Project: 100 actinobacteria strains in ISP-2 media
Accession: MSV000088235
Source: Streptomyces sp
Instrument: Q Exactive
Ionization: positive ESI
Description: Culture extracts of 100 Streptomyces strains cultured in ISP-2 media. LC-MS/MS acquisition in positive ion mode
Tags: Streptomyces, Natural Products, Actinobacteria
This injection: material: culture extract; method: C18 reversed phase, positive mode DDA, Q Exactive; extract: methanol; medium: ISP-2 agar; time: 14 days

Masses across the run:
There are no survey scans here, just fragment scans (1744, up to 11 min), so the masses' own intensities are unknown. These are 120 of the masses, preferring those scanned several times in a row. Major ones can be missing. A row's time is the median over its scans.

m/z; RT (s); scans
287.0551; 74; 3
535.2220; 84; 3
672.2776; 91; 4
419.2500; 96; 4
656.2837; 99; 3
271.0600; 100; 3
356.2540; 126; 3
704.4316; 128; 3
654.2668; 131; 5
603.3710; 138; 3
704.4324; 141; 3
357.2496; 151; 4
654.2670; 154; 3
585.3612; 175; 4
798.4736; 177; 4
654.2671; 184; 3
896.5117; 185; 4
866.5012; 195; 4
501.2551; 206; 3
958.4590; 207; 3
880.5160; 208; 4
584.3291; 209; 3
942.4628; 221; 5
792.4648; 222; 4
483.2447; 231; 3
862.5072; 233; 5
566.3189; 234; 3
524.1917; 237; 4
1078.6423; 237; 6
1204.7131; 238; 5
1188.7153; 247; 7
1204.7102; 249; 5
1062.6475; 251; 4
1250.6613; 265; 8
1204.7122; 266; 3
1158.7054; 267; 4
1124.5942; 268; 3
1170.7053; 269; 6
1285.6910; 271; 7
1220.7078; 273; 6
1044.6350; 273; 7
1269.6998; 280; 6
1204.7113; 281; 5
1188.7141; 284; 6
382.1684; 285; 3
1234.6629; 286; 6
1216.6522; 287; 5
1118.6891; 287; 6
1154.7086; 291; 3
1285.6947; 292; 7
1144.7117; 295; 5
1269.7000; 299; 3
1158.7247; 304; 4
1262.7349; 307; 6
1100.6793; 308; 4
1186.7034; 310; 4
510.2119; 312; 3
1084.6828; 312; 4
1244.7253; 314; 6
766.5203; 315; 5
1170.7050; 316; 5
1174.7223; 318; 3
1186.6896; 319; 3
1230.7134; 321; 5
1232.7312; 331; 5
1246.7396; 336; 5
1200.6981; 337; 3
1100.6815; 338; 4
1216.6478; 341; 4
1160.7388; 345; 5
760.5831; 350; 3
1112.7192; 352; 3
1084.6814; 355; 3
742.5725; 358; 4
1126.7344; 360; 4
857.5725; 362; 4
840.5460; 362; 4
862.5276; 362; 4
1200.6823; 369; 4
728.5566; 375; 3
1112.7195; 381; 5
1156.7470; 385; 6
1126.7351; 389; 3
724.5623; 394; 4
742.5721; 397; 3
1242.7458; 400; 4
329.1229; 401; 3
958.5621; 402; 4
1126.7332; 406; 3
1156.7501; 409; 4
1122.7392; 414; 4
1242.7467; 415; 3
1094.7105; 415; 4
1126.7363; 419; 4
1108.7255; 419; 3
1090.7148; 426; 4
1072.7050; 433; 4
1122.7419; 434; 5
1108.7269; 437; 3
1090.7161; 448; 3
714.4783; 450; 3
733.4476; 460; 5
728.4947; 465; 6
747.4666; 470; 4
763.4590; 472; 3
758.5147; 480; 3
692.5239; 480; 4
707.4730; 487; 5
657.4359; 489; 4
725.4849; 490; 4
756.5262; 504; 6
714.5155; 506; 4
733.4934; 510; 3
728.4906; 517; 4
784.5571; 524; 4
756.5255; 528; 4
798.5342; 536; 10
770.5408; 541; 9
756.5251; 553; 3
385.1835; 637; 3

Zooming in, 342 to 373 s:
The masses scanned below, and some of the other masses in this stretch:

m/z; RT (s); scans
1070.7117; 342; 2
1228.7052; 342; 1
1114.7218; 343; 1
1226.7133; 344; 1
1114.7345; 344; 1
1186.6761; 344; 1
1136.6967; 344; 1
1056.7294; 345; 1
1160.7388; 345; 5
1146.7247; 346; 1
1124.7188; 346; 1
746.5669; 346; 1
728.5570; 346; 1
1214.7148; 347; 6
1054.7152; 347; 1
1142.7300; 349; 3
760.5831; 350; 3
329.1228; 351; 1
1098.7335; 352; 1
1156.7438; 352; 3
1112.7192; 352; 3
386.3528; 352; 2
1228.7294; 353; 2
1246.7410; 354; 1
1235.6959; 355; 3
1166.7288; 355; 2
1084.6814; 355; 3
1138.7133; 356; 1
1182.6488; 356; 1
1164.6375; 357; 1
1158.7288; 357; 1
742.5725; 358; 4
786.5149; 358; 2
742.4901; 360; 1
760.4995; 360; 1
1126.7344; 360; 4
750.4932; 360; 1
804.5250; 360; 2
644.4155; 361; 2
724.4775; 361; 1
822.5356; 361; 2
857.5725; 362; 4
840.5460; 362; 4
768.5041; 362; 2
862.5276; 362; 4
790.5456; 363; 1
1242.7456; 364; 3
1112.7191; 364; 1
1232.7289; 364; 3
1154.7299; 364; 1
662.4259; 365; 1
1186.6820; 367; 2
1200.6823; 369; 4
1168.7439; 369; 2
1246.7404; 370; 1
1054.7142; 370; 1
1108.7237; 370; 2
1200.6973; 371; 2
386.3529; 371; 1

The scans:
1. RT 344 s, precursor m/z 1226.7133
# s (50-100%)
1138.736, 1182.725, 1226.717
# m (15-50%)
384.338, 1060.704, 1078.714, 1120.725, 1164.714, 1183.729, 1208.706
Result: Mass differences fit H2O to 1208.706, CO2 to 1182.725.

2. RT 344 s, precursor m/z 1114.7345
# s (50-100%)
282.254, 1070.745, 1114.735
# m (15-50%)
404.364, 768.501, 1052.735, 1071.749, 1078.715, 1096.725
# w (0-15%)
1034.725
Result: Mass differences fit H2O to 1096.725, 2 H2O to 1078.715, CO2 to 1070.745.

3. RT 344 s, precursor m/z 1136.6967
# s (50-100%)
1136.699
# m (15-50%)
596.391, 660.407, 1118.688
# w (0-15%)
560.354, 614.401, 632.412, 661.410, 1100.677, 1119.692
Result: Tentative composition C63H98N3O15+.
Assigned peaks:
m/z 660.407 C32H58N3O11+
m/z 1100.677 C63H94N3O13+ loss of 2 H2O
m/z 1118.688 C63H96N3O14+ loss of H2O
m/z 1136.699 precursor

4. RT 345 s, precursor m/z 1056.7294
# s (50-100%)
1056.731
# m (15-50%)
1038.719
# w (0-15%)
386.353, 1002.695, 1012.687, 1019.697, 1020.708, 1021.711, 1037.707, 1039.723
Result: [M+H]+ of C56H101N3O15; a weak lead is Amycin B, CNC(=N)NCCCC=CCCCC(C)CC(C)C1OC(=O)C(C)C(O)C=CC(C)C(O)CC(O)C(C)C(O)CCC(C)C(O)CC2(O)OC(CC(O)CC(O)CC(O)C(C)C(O)C=CC=CC1C)CC(O)C2O or something close to it.
Chance of each structure for C56H101N3O15 [M+H]+:
Amycin B, CNC(=N)NCCCC=CCCCC(C)CC(C)C1OC(=O)C(C)C(O)C=CC(C)C(O)CC(O)C(C)C(O)CCC(C)C(O)CC2(O)OC(CC(O)CC(O)CC(O)C(C)C(O)C=CC=CC1C)CC(O)C2O: 0.18
CN=C(N)NCCCC=CCCCC(C)CC(C)C1OC(=O)C(C)C(O)C=CC(C)C(O)C(C)C(O)C(C)C(O)CCCC(O)CC2(O)OC(CC(O)CC(O)CC(O)C(C)C(O)C=CC=CC1C)CC(O)C2O: 0.04
something else: 0.78
Assigned peaks:
m/z 386.353 C25H44N3+
m/z 1020.708 C56H98N3O13+ loss of 2 H2O
m/z 1038.719 C56H100N3O14+ loss of H2O
m/z 1056.731 precursor

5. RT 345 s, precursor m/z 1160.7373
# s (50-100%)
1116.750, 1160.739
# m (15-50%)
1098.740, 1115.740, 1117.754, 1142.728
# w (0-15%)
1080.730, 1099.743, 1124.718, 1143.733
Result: Tentative composition C59H106N3O19+. Another ion of the same compound would help confirm this.
Assigned peaks:
m/z 1080.730 C58H102N3O15+ loss of CH4O4
m/z 1098.740 C58H104N3O16+ loss of CH2O3
m/z 1115.740 C58H105N3O17+•
m/z 1116.750 C58H106N3O17+ loss of CO2
m/z 1124.718 C59H102N3O17+ loss of 2 H2O
m/z 1142.728 C59H104N3O18+ loss of H2O
m/z 1160.739 precursor

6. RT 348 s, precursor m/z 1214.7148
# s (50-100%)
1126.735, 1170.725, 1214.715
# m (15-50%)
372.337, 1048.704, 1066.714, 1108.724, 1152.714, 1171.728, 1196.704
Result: [M+H]+ of C61H103N3O21; a weak lead is Malonylniphimycin, CNC(=N)NCCCC=CCCCC(C)CC(C)C1OC(=O)C(C)C(O)C=CC(C)C(O)CC(O)C(C)C(O)CCC(C)C(O)CC2(O)OC(CC(OC(=O)CC(=O)O)CC(O)CC(O)CC(O)C=CC=CC1C)CC(OC(=O)CC(=O)O)C2O or something close to it. Class: Carboxylic acids and derivatives.
Chance of each structure for C61H103N3O21 [M+H]+:
Malonylniphimycin, CNC(=N)NCCCC=CCCCC(C)CC(C)C1OC(=O)C(C)C(O)C=CC(C)C(O)CC(O)C(C)C(O)CCC(C)C(O)CC2(O)OC(CC(OC(=O)CC(=O)O)CC(O)CC(O)CC(O)C=CC=CC1C)CC(OC(=O)CC(=O)O)C2O: 0.18
something else: 0.82
Assigned peaks:
m/z 372.337 C24H42N3+
m/z 1048.704 C57H98N3O14+ loss of C4H6O7
m/z 1066.714 C57H100N3O15+ loss of C4H4O6
m/z 1108.724 C59H102N3O16+ loss of C2H2O5
m/z 1126.735 C59H104N3O17+ loss of C2O4
m/z 1152.714 C60H102N3O18+ loss of CH2O3
m/z 1170.725 C60H104N3O19+ loss of CO2
m/z 1196.704 C61H102N3O20+ loss of H2O
m/z 1214.715 precursor

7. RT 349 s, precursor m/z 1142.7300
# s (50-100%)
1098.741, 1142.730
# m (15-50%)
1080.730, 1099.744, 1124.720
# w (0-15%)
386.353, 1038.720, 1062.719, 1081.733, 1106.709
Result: [M+H]+ of C59H103N3O18; a weak lead is Niphimycin, CNC(=N)NCCCC=CCCCC(C)CC(C)C1OC(=O)C(C)C(O)C=CC(C)C(O)CC(O)C(C)C(O)CCC(C)C(O)CC2(O)OC(CC(OC(=O)CC(=O)O)CC(O)CC(O)C(C)C(O)C=CC=CC1C)CC(O)C2O or something close to it. Class: Macrolides and analogues.
Chance of each structure for C59H103N3O18 [M+H]+:
Niphimycin, CNC(=N)NCCCC=CCCCC(C)CC(C)C1OC(=O)C(C)C(O)C=CC(C)C(O)CC(O)C(C)C(O)CCC(C)C(O)CC2(O)OC(CC(OC(=O)CC(=O)O)CC(O)CC(O)C(C)C(O)C=CC=CC1C)CC(O)C2O: 0.25
Scopafungin, CC(CCCC=CCCCN(C)C(=N)N)CC(C)C1OC(=O)C(C)C(O)C=CC(C)C(O)C(C)C(O)C(C)C(O)CCCC(O)CC2(O)OC(CC(OC(=O)CC(=O)O)CC(O)CC(O)C(C)C(O)C=CC=CC1C)CC(O)C2O: 0.21
niphimycin C, CN=C(N)NCCCC=CCCCC(C)CC(C)C1OC(=O)C(C)C(O)C=CC(C)C(O)CC(O)C(C)C(O)CCC(C)C(O)CC2(O)OC(CC(O)CC(OC(=O)CC(=O)O)CC(O)C(C)C(O)C=CC=CC1C)CC(O)C2O: 0.11
something else: 0.43
Assigned peaks:
m/z 386.353 C25H44N3+
m/z 1038.720 C56H100N3O14+ loss of C3H4O4
m/z 1062.719 C58H100N3O14+ loss of CH4O4
m/z 1080.730 C58H102N3O15+ loss of CH2O3
m/z 1098.741 C58H104N3O16+ loss of CO2
m/z 1106.709 C59H100N3O16+ loss of 2 H2O
m/z 1124.720 C59H102N3O17+ loss of H2O
m/z 1142.730 precursor

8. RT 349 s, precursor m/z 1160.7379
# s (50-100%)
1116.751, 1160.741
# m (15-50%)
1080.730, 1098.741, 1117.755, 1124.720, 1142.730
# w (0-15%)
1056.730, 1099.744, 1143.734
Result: Tentative composition C59H106N3O19+. Another ion of the same compound would help confirm this.
Assigned peaks:
m/z 1056.730 C56H102N3O15+ loss of C3H4O4
m/z 1080.730 C58H102N3O15+ loss of CH4O4
m/z 1098.741 C58H104N3O16+ loss of CH2O3
m/z 1116.751 C58H106N3O17+ loss of CO2
m/z 1124.720 C59H102N3O17+ loss of 2 H2O
m/z 1142.730 C59H104N3O18+ loss of H2O
m/z 1160.741 precursor

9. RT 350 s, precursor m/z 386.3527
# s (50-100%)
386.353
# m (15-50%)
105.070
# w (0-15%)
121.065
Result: By mass alone: 121.065 C8H9O+, 105.070 C8H9+. Formula candidates: C25H44N3+ 0.37.

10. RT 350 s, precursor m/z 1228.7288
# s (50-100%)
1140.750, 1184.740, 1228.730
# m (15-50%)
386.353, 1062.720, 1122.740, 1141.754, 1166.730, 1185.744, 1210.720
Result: Likely formula C62H105N3O21 ([M+H]+, ion C62H106N3O21+). Class: Carboxylic acids and derivatives.
Chance of each structure for C62H105N3O21 [M+H]+:
19-O-malonylniphimycin, CNC(=N)NCCCC=CCCCC(C)CC(C)C1OC(=O)C(C)C(O)C=CC(C)C(O)CC(O)C(C)C(O)CCC(C)C(O)CC2(O)OC(CC(OC(=O)CC(=O)O)CC(O)CC(O)C(C)C(O)C=CC=CC1C)CC(OC(=O)CC(=O)O)C2O: 0.16
Niphimycin D, CN=C(N)NCCCC=CCCCC(C)CC(C)C1OC(=O)C(C)C(O)C=CC(C)C(O)CC(O)C(C)C(O)CCC(C)C(O)CC2(O)OC(CC(O)CC(OC(=O)CC(=O)O)CC(O)C(C)C(O)C=CC=CC1C)CC(OC(=O)CC(=O)O)C2O: 0.09
Niphimycin E, CNC(=N)NCCCC=CCCCC(C)CC(C)C1OC(=O)C(C)C(O)C=CC(C)C(O)CC(O)C(C)C(O)CCC(C)C(OC(=O)CC(=O)O)CC2(O)OC(CC(OC(=O)CC(=O)O)CC(O)CC(O)C(C)C(O)C=CC=CC1C)CC(O)C2O: 0.04
CNC(=N)NCCCC=CCCCC(C)CC(C)C1OC(=O)C(C)C(O)C=CC(C)C(O)CC(O)C(C)C(O)CCC(C)C(O)CC2(O)OC(CC(OC(=O)CC(=O)O)CC(O)CC(O)C(C)C(O)C=CC=CC1C)CC(O)C2OC(=O)CC(=O)O: 0.03
something else: 0.68
Assigned peaks:
m/z 386.353 C25H44N3+
m/z 1062.720 C58H100N3O14+ loss of C4H6O7
m/z 1122.740 C60H104N3O16+ loss of C2H2O5
m/z 1140.750 C60H106N3O17+ loss of C2O4
m/z 1166.730 C61H104N3O18+ loss of CH2O3
m/z 1184.740 C61H106N3O19+ loss of CO2
m/z 1210.720 C62H104N3O20+ loss of H2O
m/z 1228.730 precursor

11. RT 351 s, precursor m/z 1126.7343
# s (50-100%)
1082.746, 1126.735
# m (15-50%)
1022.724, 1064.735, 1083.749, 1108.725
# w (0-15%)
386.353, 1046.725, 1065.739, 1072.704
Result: Mass differences fit H2O to 1108.725, CO2 to 1082.746.

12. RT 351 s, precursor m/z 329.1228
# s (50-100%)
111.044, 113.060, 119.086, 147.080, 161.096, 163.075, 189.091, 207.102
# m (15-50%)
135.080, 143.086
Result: Likely formula C15H20O8 ([M+H]+, ion C15H21O8+).
Assigned peaks:
m/z 111.044 C6H7O2+
m/z 113.060 C6H9O2+
m/z 119.086 C9H11+
m/z 135.080 C9H11O+ loss of C6H10O7
m/z 143.086 C11H11+ loss of C4H10O8
m/z 147.080 C10H11O+ loss of C5H10O7
m/z 161.096 C11H13O+ loss of C4H8O7
m/z 163.075 C10H11O2+ loss of C5H10O6
m/z 189.091 C12H13O2+ loss of C3H8O6
m/z 207.102 C12H15O3+ loss of C3H6O5

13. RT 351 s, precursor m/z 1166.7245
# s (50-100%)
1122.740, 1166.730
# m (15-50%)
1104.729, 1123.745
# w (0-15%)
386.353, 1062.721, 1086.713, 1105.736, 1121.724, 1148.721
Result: Tentative composition C59H105N3NaO18+.
Assigned peaks:
m/z 386.353 C25H44N3+
m/z 1104.729 C58H103N3NaO15+ loss of CH2O3
m/z 1122.740 C58H105N3NaO16+ loss of CO2
m/z 1148.721 C59H103N3NaO17+ loss of H2O
m/z 1166.730 precursor

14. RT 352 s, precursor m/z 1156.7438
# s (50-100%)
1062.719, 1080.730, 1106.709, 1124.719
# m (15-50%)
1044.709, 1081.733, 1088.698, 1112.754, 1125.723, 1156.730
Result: Tentative composition C60H106N3O18+.
Assigned peaks:
m/z 1044.709 C58H98N3O13+
m/z 1062.719 C58H100N3O14+ loss of C2H6O4
m/z 1080.730 C58H102N3O15+ loss of C2H4O3
m/z 1088.698 C59H98N3O15+
m/z 1106.709 C59H100N3O16+
m/z 1112.754 C59H106N3O16+ loss of CO2
m/z 1124.719 C59H102N3O17+ loss of CH4O

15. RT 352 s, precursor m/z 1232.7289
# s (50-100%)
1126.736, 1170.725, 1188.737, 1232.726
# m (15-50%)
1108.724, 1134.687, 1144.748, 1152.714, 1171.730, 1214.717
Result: Tentative composition C61H106N3O22+. Another ion of the same compound would help confirm this.
Assigned peaks:
m/z 1108.724 C59H102N3O16+ loss of C2H4O6
m/z 1126.736 C59H104N3O17+ loss of C2H2O5
m/z 1134.687 C56H100N3O20+ loss of C5H6O2
m/z 1144.748 C59H106N3O18+ loss of C2O4
m/z 1152.714 C60H102N3O18+ loss of CH4O4
m/z 1170.725 C60H104N3O19+ loss of CH2O3
m/z 1188.737 C60H106N3O20+ loss of CO2
m/z 1214.717 C61H104N3O21+ loss of H2O
m/z 1232.726 precursor

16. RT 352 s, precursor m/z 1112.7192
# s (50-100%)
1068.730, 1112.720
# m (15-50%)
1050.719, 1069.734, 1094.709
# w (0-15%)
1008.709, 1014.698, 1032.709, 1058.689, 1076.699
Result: Mass differences fit H2O to 1094.709, 2 H2O to 1076.699, CO2 to 1068.730, 3 H2O to 1058.689.

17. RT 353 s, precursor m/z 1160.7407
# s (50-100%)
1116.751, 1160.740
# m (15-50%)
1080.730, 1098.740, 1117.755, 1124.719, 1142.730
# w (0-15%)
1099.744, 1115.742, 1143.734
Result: Tentative composition C59H106N3O19+. Another ion of the same compound would help confirm this.
Assigned peaks:
m/z 1080.730 C58H102N3O15+ loss of CH4O4
m/z 1098.740 C58H104N3O16+ loss of CH2O3
m/z 1115.742 C58H105N3O17+•
m/z 1116.751 C58H106N3O17+ loss of CO2
m/z 1124.719 C59H102N3O17+ loss of 2 H2O
m/z 1142.730 C59H104N3O18+ loss of H2O
m/z 1160.740 precursor

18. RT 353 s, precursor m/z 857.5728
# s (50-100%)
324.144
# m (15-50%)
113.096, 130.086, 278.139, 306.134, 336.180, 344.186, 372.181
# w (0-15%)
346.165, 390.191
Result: By mass alone: 130.086 C6H12NO2+, 113.096 C7H13O+.

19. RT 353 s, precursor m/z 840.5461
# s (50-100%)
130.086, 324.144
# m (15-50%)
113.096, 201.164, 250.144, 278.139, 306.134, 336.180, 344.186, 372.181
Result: By mass alone: 130.086 C6H12NO2+, 113.096 C7H13O+.

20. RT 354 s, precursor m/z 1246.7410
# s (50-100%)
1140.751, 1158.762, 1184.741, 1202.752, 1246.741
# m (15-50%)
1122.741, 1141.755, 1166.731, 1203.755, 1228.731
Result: Tentative composition C62H108N3O22+. Another ion of the same compound would help confirm this.
Assigned peaks:
m/z 1122.741 C60H104N3O16+ loss of C2H4O6
m/z 1140.751 C60H106N3O17+ loss of C2H2O5
m/z 1158.762 C60H108N3O18+ loss of C2O4
m/z 1166.731 C61H104N3O18+ loss of CH4O4
m/z 1184.741 C61H106N3O19+ loss of CH2O3
m/z 1202.752 C61H108N3O20+ loss of CO2
m/z 1228.731 C62H106N3O21+ loss of H2O
m/z 1246.741 precursor

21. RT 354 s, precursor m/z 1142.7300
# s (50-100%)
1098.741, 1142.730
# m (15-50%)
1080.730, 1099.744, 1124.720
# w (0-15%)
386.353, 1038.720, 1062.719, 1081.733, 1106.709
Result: [M+H]+ of C59H103N3O18; a weak lead is Niphimycin, CNC(=N)NCCCC=CCCCC(C)CC(C)C1OC(=O)C(C)C(O)C=CC(C)C(O)CC(O)C(C)C(O)CCC(C)C(O)CC2(O)OC(CC(OC(=O)CC(=O)O)CC(O)CC(O)C(C)C(O)C=CC=CC1C)CC(O)C2O or something close to it. Class: Macrolides and analogues.
Chance of each structure for C59H103N3O18 [M+H]+:
Niphimycin, CNC(=N)NCCCC=CCCCC(C)CC(C)C1OC(=O)C(C)C(O)C=CC(C)C(O)CC(O)C(C)C(O)CCC(C)C(O)CC2(O)OC(CC(OC(=O)CC(=O)O)CC(O)CC(O)C(C)C(O)C=CC=CC1C)CC(O)C2O: 0.25
Scopafungin, CC(CCCC=CCCCN(C)C(=N)N)CC(C)C1OC(=O)C(C)C(O)C=CC(C)C(O)C(C)C(O)C(C)C(O)CCCC(O)CC2(O)OC(CC(OC(=O)CC(=O)O)CC(O)CC(O)C(C)C(O)C=CC=CC1C)CC(O)C2O: 0.21
niphimycin C, CN=C(N)NCCCC=CCCCC(C)CC(C)C1OC(=O)C(C)C(O)C=CC(C)C(O)CC(O)C(C)C(O)CCC(C)C(O)CC2(O)OC(CC(O)CC(OC(=O)CC(=O)O)CC(O)C(C)C(O)C=CC=CC1C)CC(O)C2O: 0.11
something else: 0.43
Assigned peaks:
m/z 386.353 C25H44N3+
m/z 1038.720 C56H100N3O14+ loss of C3H4O4
m/z 1062.719 C58H100N3O14+ loss of CH4O4
m/z 1080.730 C58H102N3O15+ loss of CH2O3
m/z 1098.741 C58H104N3O16+ loss of CO2
m/z 1106.709 C59H100N3O16+ loss of 2 H2O
m/z 1124.720 C59H102N3O17+ loss of H2O
m/z 1142.730 precursor

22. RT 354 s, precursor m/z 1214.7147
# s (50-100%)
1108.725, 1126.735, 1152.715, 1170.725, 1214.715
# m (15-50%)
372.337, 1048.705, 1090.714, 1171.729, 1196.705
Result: [M+H]+ of C61H103N3O21; a weak lead is Malonylniphimycin, CNC(=N)NCCCC=CCCCC(C)CC(C)C1OC(=O)C(C)C(O)C=CC(C)C(O)CC(O)C(C)C(O)CCC(C)C(O)CC2(O)OC(CC(OC(=O)CC(=O)O)CC(O)CC(O)CC(O)C=CC=CC1C)CC(OC(=O)CC(=O)O)C2O or something close to it. Class: Carboxylic acids and derivatives.
Chance of each structure for C61H103N3O21 [M+H]+:
Malonylniphimycin, CNC(=N)NCCCC=CCCCC(C)CC(C)C1OC(=O)C(C)C(O)C=CC(C)C(O)CC(O)C(C)C(O)CCC(C)C(O)CC2(O)OC(CC(OC(=O)CC(=O)O)CC(O)CC(O)CC(O)C=CC=CC1C)CC(OC(=O)CC(=O)O)C2O: 0.18
something else: 0.82
Assigned peaks:
m/z 372.337 C24H42N3+
m/z 1048.705 C57H98N3O14+ loss of C4H6O7
m/z 1090.714 C59H100N3O15+ loss of C2H4O6
m/z 1108.725 C59H102N3O16+ loss of C2H2O5
m/z 1126.735 C59H104N3O17+ loss of C2O4
m/z 1152.715 C60H102N3O18+ loss of CH2O3
m/z 1170.725 C60H104N3O19+ loss of CO2
m/z 1196.705 C61H102N3O20+ loss of H2O
m/z 1214.715 precursor

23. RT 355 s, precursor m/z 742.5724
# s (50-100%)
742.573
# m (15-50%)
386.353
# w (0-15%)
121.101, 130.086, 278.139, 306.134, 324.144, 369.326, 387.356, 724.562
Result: By mass alone: 130.086 C6H12NO2+, 121.101 C9H13+. Formula candidates: C44H76N3O6+ 0.45.

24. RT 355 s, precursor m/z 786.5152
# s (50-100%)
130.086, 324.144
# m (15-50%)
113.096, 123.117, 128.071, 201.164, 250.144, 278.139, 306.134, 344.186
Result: By mass alone: 130.086 C6H12NO2+, 128.071 C6H10NO2+, 123.117 C9H15+, 113.096 C7H13O+.

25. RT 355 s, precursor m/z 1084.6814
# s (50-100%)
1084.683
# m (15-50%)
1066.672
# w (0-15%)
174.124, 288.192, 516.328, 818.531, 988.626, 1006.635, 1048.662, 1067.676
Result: Mass differences fit H2O to 1066.672, 2 H2O to 1048.662, C6H6 to 1006.635. By mass alone: 174.124 C7H16N3O2+.

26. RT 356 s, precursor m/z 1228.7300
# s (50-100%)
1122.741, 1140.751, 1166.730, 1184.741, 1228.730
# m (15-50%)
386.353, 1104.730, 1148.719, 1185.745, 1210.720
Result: Likely formula C62H105N3O21 ([M+H]+, ion C62H106N3O21+). Class: Carboxylic acids and derivatives.
Chance of each structure for C62H105N3O21 [M+H]+:
19-O-malonylniphimycin, CNC(=N)NCCCC=CCCCC(C)CC(C)C1OC(=O)C(C)C(O)C=CC(C)C(O)CC(O)C(C)C(O)CCC(C)C(O)CC2(O)OC(CC(OC(=O)CC(=O)O)CC(O)CC(O)C(C)C(O)C=CC=CC1C)CC(OC(=O)CC(=O)O)C2O: 0.16
Niphimycin D, CN=C(N)NCCCC=CCCCC(C)CC(C)C1OC(=O)C(C)C(O)C=CC(C)C(O)CC(O)C(C)C(O)CCC(C)C(O)CC2(O)OC(CC(O)CC(OC(=O)CC(=O)O)CC(O)C(C)C(O)C=CC=CC1C)CC(OC(=O)CC(=O)O)C2O: 0.09
Niphimycin E, CNC(=N)NCCCC=CCCCC(C)CC(C)C1OC(=O)C(C)C(O)C=CC(C)C(O)CC(O)C(C)C(O)CCC(C)C(OC(=O)CC(=O)O)CC2(O)OC(CC(OC(=O)CC(=O)O)CC(O)CC(O)C(C)C(O)C=CC=CC1C)CC(O)C2O: 0.04
CNC(=N)NCCCC=CCCCC(C)CC(C)C1OC(=O)C(C)C(O)C=CC(C)C(O)CC(O)C(C)C(O)CCC(C)C(O)CC2(O)OC(CC(OC(=O)CC(=O)O)CC(O)CC(O)C(C)C(O)C=CC=CC1C)CC(O)C2OC(=O)CC(=O)O: 0.03
something else: 0.68
Assigned peaks:
m/z 386.353 C25H44N3+
m/z 1104.730 C60H102N3O15+ loss of C2H4O6
m/z 1122.741 C60H104N3O16+ loss of C2H2O5
m/z 1140.751 C60H106N3O17+ loss of C2O4
m/z 1148.719 C61H102N3O17+ loss of CH4O4
m/z 1166.730 C61H104N3O18+ loss of CH2O3
m/z 1184.741 C61H106N3O19+ loss of CO2
m/z 1210.720 C62H104N3O20+ loss of H2O
m/z 1228.730 precursor

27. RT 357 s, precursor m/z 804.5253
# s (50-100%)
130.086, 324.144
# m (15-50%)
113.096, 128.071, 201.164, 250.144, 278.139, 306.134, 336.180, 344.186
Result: Tentative composition C45H74NO11+.
Assigned peaks:
m/z 113.096 C7H13O+
m/z 128.071 C6H10NO2+
m/z 130.086 C6H12NO2+
m/z 201.164 C15H21+
m/z 250.144 C14H20NO3+
m/z 278.139 C15H20NO4+
m/z 306.134 C16H20NO5+
m/z 324.144 C16H22NO6+
m/z 336.180 C18H26NO5+
m/z 344.186 C20H26NO4+

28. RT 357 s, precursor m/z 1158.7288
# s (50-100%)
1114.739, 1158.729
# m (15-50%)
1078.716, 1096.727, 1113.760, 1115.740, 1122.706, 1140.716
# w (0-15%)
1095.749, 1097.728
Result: Tentative composition C64H104NO17+. Another ion of the same compound would help confirm this.
Assigned peaks:
m/z 1096.727 C63H102NO14+ loss of CH2O3
m/z 1114.739 C63H104NO15+ loss of CO2
m/z 1122.706 C64H100NO15+ loss of 2 H2O
m/z 1140.716 C64H102NO16+ loss of H2O
m/z 1158.729 precursor

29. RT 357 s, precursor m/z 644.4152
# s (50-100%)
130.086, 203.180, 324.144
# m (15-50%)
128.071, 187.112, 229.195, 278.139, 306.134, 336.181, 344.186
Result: The ion is C37H58NO8+.
Assigned peaks:
m/z 128.071 C6H10NO2+
m/z 130.086 C6H12NO2+
m/z 187.112 C13H15O+
m/z 203.180 C15H23+
m/z 229.195 C17H25+
m/z 278.139 C15H20NO4+
m/z 306.134 C16H20NO5+
m/z 324.144 C16H22NO6+
m/z 336.181 C18H26NO5+
m/z 344.186 C20H26NO4+

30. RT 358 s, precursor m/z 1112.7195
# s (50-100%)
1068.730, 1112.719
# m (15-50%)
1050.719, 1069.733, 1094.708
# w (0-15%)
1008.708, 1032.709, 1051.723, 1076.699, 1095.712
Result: Mass differences fit H2O to 1094.708, 2 H2O to 1076.699, CO2 to 1068.730.

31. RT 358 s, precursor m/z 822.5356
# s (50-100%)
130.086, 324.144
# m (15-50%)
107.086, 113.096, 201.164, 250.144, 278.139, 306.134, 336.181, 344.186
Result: Tentative composition C45H76NO12+.
Chance of each structure for C45H75NO12 [M+H]+:
Meridamycin, CCC1=CCC(C(C)=CC(C)C(C)O)OC(=O)C2CCCCN2C(=O)C(=O)C2(O)OC(CCC2C)CC(O)C(C)C(O)CC(O)CC(O)C(C)=CC(C)CC(C)C1O: 0.16
something else: 0.84
Assigned peaks:
m/z 107.086 C8H11+
m/z 113.096 C7H13O+
m/z 130.086 C6H12NO2+
m/z 201.164 C15H21+
m/z 250.144 C14H20NO3+
m/z 278.139 C15H20NO4+
m/z 306.134 C16H20NO5+
m/z 324.144 C16H22NO6+
m/z 336.181 C18H26NO5+
m/z 344.186 C20H26NO4+

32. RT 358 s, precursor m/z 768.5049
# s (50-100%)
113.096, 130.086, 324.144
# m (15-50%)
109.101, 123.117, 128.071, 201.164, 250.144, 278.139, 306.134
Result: By mass alone: 130.086 C6H12NO2+, 128.071 C6H10NO2+, 123.117 C9H15+, 113.096 C7H13O+, 109.101 C8H13+.

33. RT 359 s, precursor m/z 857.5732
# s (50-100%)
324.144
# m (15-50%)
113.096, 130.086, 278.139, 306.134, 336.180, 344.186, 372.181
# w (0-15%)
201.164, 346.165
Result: By mass alone: 130.086 C6H12NO2+, 113.096 C7H13O+.

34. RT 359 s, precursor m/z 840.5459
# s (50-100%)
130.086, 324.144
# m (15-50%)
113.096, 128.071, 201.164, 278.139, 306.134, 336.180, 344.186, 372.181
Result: By mass alone: 130.086 C6H12NO2+, 128.071 C6H10NO2+, 113.096 C7H13O+.

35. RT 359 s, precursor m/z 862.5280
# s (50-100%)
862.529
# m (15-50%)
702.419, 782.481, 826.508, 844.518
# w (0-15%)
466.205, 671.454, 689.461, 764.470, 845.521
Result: Mass differences fit H2O to 844.518, 2 H2O to 826.508.

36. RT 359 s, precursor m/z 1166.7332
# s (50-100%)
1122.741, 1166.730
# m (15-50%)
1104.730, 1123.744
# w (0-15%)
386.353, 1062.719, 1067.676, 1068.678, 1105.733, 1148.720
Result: Mass differences fit H2O to 1148.720, CO2 to 1122.741.

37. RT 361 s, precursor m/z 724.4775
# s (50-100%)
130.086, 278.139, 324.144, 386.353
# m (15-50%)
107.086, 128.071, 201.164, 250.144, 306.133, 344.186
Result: Formula candidates: C43H66NO8+ 0.55; C36H71NO11P+ 0.09. The first would be C43H65NO8 as [M+H]+. Under C43H66NO8+: fragment formulas: 344.186 C20H26NO4+, 324.144 C16H22NO6+, 306.133 C16H20NO5+, 278.139 C15H20NO4+, 250.144 C14H20NO3+, 201.164 C15H21+, 130.086 C6H12NO2+, 128.071 C6H10NO2+, 107.086 C8H11+.

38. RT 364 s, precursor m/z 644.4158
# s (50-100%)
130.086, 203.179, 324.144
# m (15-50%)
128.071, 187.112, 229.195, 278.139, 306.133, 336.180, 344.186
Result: The ion is C37H58NO8+.
Assigned peaks:
m/z 128.071 C6H10NO2+
m/z 130.086 C6H12NO2+
m/z 187.112 C13H15O+
m/z 203.179 C15H23+
m/z 229.195 C17H25+
m/z 278.139 C15H20NO4+
m/z 306.133 C16H20NO5+
m/z 324.144 C16H22NO6+
m/z 336.180 C18H26NO5+
m/z 344.186 C20H26NO4+

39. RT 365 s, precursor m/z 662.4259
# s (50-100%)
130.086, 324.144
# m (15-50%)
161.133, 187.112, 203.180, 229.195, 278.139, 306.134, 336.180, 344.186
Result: Likely formula C37H59NO9 ([M+H]+, ion C37H60NO9+).
Assigned peaks:
m/z 130.086 C6H12NO2+
m/z 161.133 C12H17+
m/z 187.112 C13H15O+
m/z 203.180 C15H23+
m/z 229.195 C17H25+
m/z 278.139 C15H20NO4+
m/z 306.134 C16H20NO5+
m/z 324.144 C16H22NO6+
m/z 336.180 C18H26NO5+
m/z 344.186 C20H26NO4+

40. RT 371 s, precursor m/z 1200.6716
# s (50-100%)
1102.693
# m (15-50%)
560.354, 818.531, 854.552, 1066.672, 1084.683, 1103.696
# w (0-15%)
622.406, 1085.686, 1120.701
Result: Mass differences fit H3PO4 to 1102.693.

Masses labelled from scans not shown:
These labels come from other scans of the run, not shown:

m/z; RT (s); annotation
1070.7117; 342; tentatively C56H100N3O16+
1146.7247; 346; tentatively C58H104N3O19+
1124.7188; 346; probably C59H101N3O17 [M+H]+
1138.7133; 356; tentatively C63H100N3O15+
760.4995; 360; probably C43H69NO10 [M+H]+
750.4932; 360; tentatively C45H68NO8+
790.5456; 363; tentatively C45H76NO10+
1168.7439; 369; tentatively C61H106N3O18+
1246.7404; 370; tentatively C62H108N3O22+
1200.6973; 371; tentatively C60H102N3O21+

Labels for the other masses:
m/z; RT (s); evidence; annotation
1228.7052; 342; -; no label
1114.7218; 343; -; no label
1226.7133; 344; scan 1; no label
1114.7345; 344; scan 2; no label
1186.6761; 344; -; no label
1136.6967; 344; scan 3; tentatively C63H98N3O15+
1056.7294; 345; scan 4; tentatively Amycin B or an isomer, C56H101N3O15 [M+H]+
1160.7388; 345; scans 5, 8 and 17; tentatively C59H106N3O19+
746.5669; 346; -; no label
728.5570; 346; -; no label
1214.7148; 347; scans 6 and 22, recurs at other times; tentatively Malonylniphimycin or an isomer, C61H103N3O21 [M+H]+ (perhaps background, or a peak's tail)
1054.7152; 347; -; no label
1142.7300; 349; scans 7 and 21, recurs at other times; tentatively Niphimycin or an isomer, C59H103N3O18 [M+H]+ (perhaps background, or a peak's tail)
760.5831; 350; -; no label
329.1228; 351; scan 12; probably C15H20O8 [M+H]+
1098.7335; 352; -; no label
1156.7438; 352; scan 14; tentatively C60H106N3O18+
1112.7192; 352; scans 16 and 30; no label
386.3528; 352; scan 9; no label
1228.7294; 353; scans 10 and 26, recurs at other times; probably C62H105N3O21 [M+H]+ (perhaps background, or a peak's tail)
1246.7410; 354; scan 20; tentatively C62H108N3O22+
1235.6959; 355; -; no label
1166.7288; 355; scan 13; tentatively C59H105N3NaO18+
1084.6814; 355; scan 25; no label
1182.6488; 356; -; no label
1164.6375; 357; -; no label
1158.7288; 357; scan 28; tentatively C64H104NO17+
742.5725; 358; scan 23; no label
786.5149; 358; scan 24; no label
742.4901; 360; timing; probably [M+H-H2O]+ of the molecule that gives 760.4995 (C43H69NO10)
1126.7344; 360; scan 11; no label
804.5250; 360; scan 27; tentatively C45H74NO11+
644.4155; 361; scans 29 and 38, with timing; probably [M+H-H2O]+ of the molecule that gives 662.4259 (C37H59NO9)
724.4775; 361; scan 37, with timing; probably [M+H-2H2O]+ of the molecule that gives 760.4995 (C43H69NO10)
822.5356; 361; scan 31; tentatively C45H76NO12+
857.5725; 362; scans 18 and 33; no label
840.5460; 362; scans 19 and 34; no label
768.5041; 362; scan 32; no label
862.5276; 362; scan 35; no label
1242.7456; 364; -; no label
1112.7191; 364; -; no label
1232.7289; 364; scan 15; tentatively C61H106N3O22+
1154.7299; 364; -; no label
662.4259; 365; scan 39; probably C37H59NO9 [M+H]+
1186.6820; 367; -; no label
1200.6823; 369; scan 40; no label
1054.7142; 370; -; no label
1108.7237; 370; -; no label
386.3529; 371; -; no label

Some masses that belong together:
- At 360 s, 3 masses probably come from one molecule, C43H69NO10: 760.4995 [M+H]+, 742.4901 [M+H-H2O]+ and 724.4775 [M+H-2H2O]+.
- At 365 s, 2 masses probably come from one molecule, C37H59NO9: 662.4259 [M+H]+ and 644.4155 [M+H-H2O]+.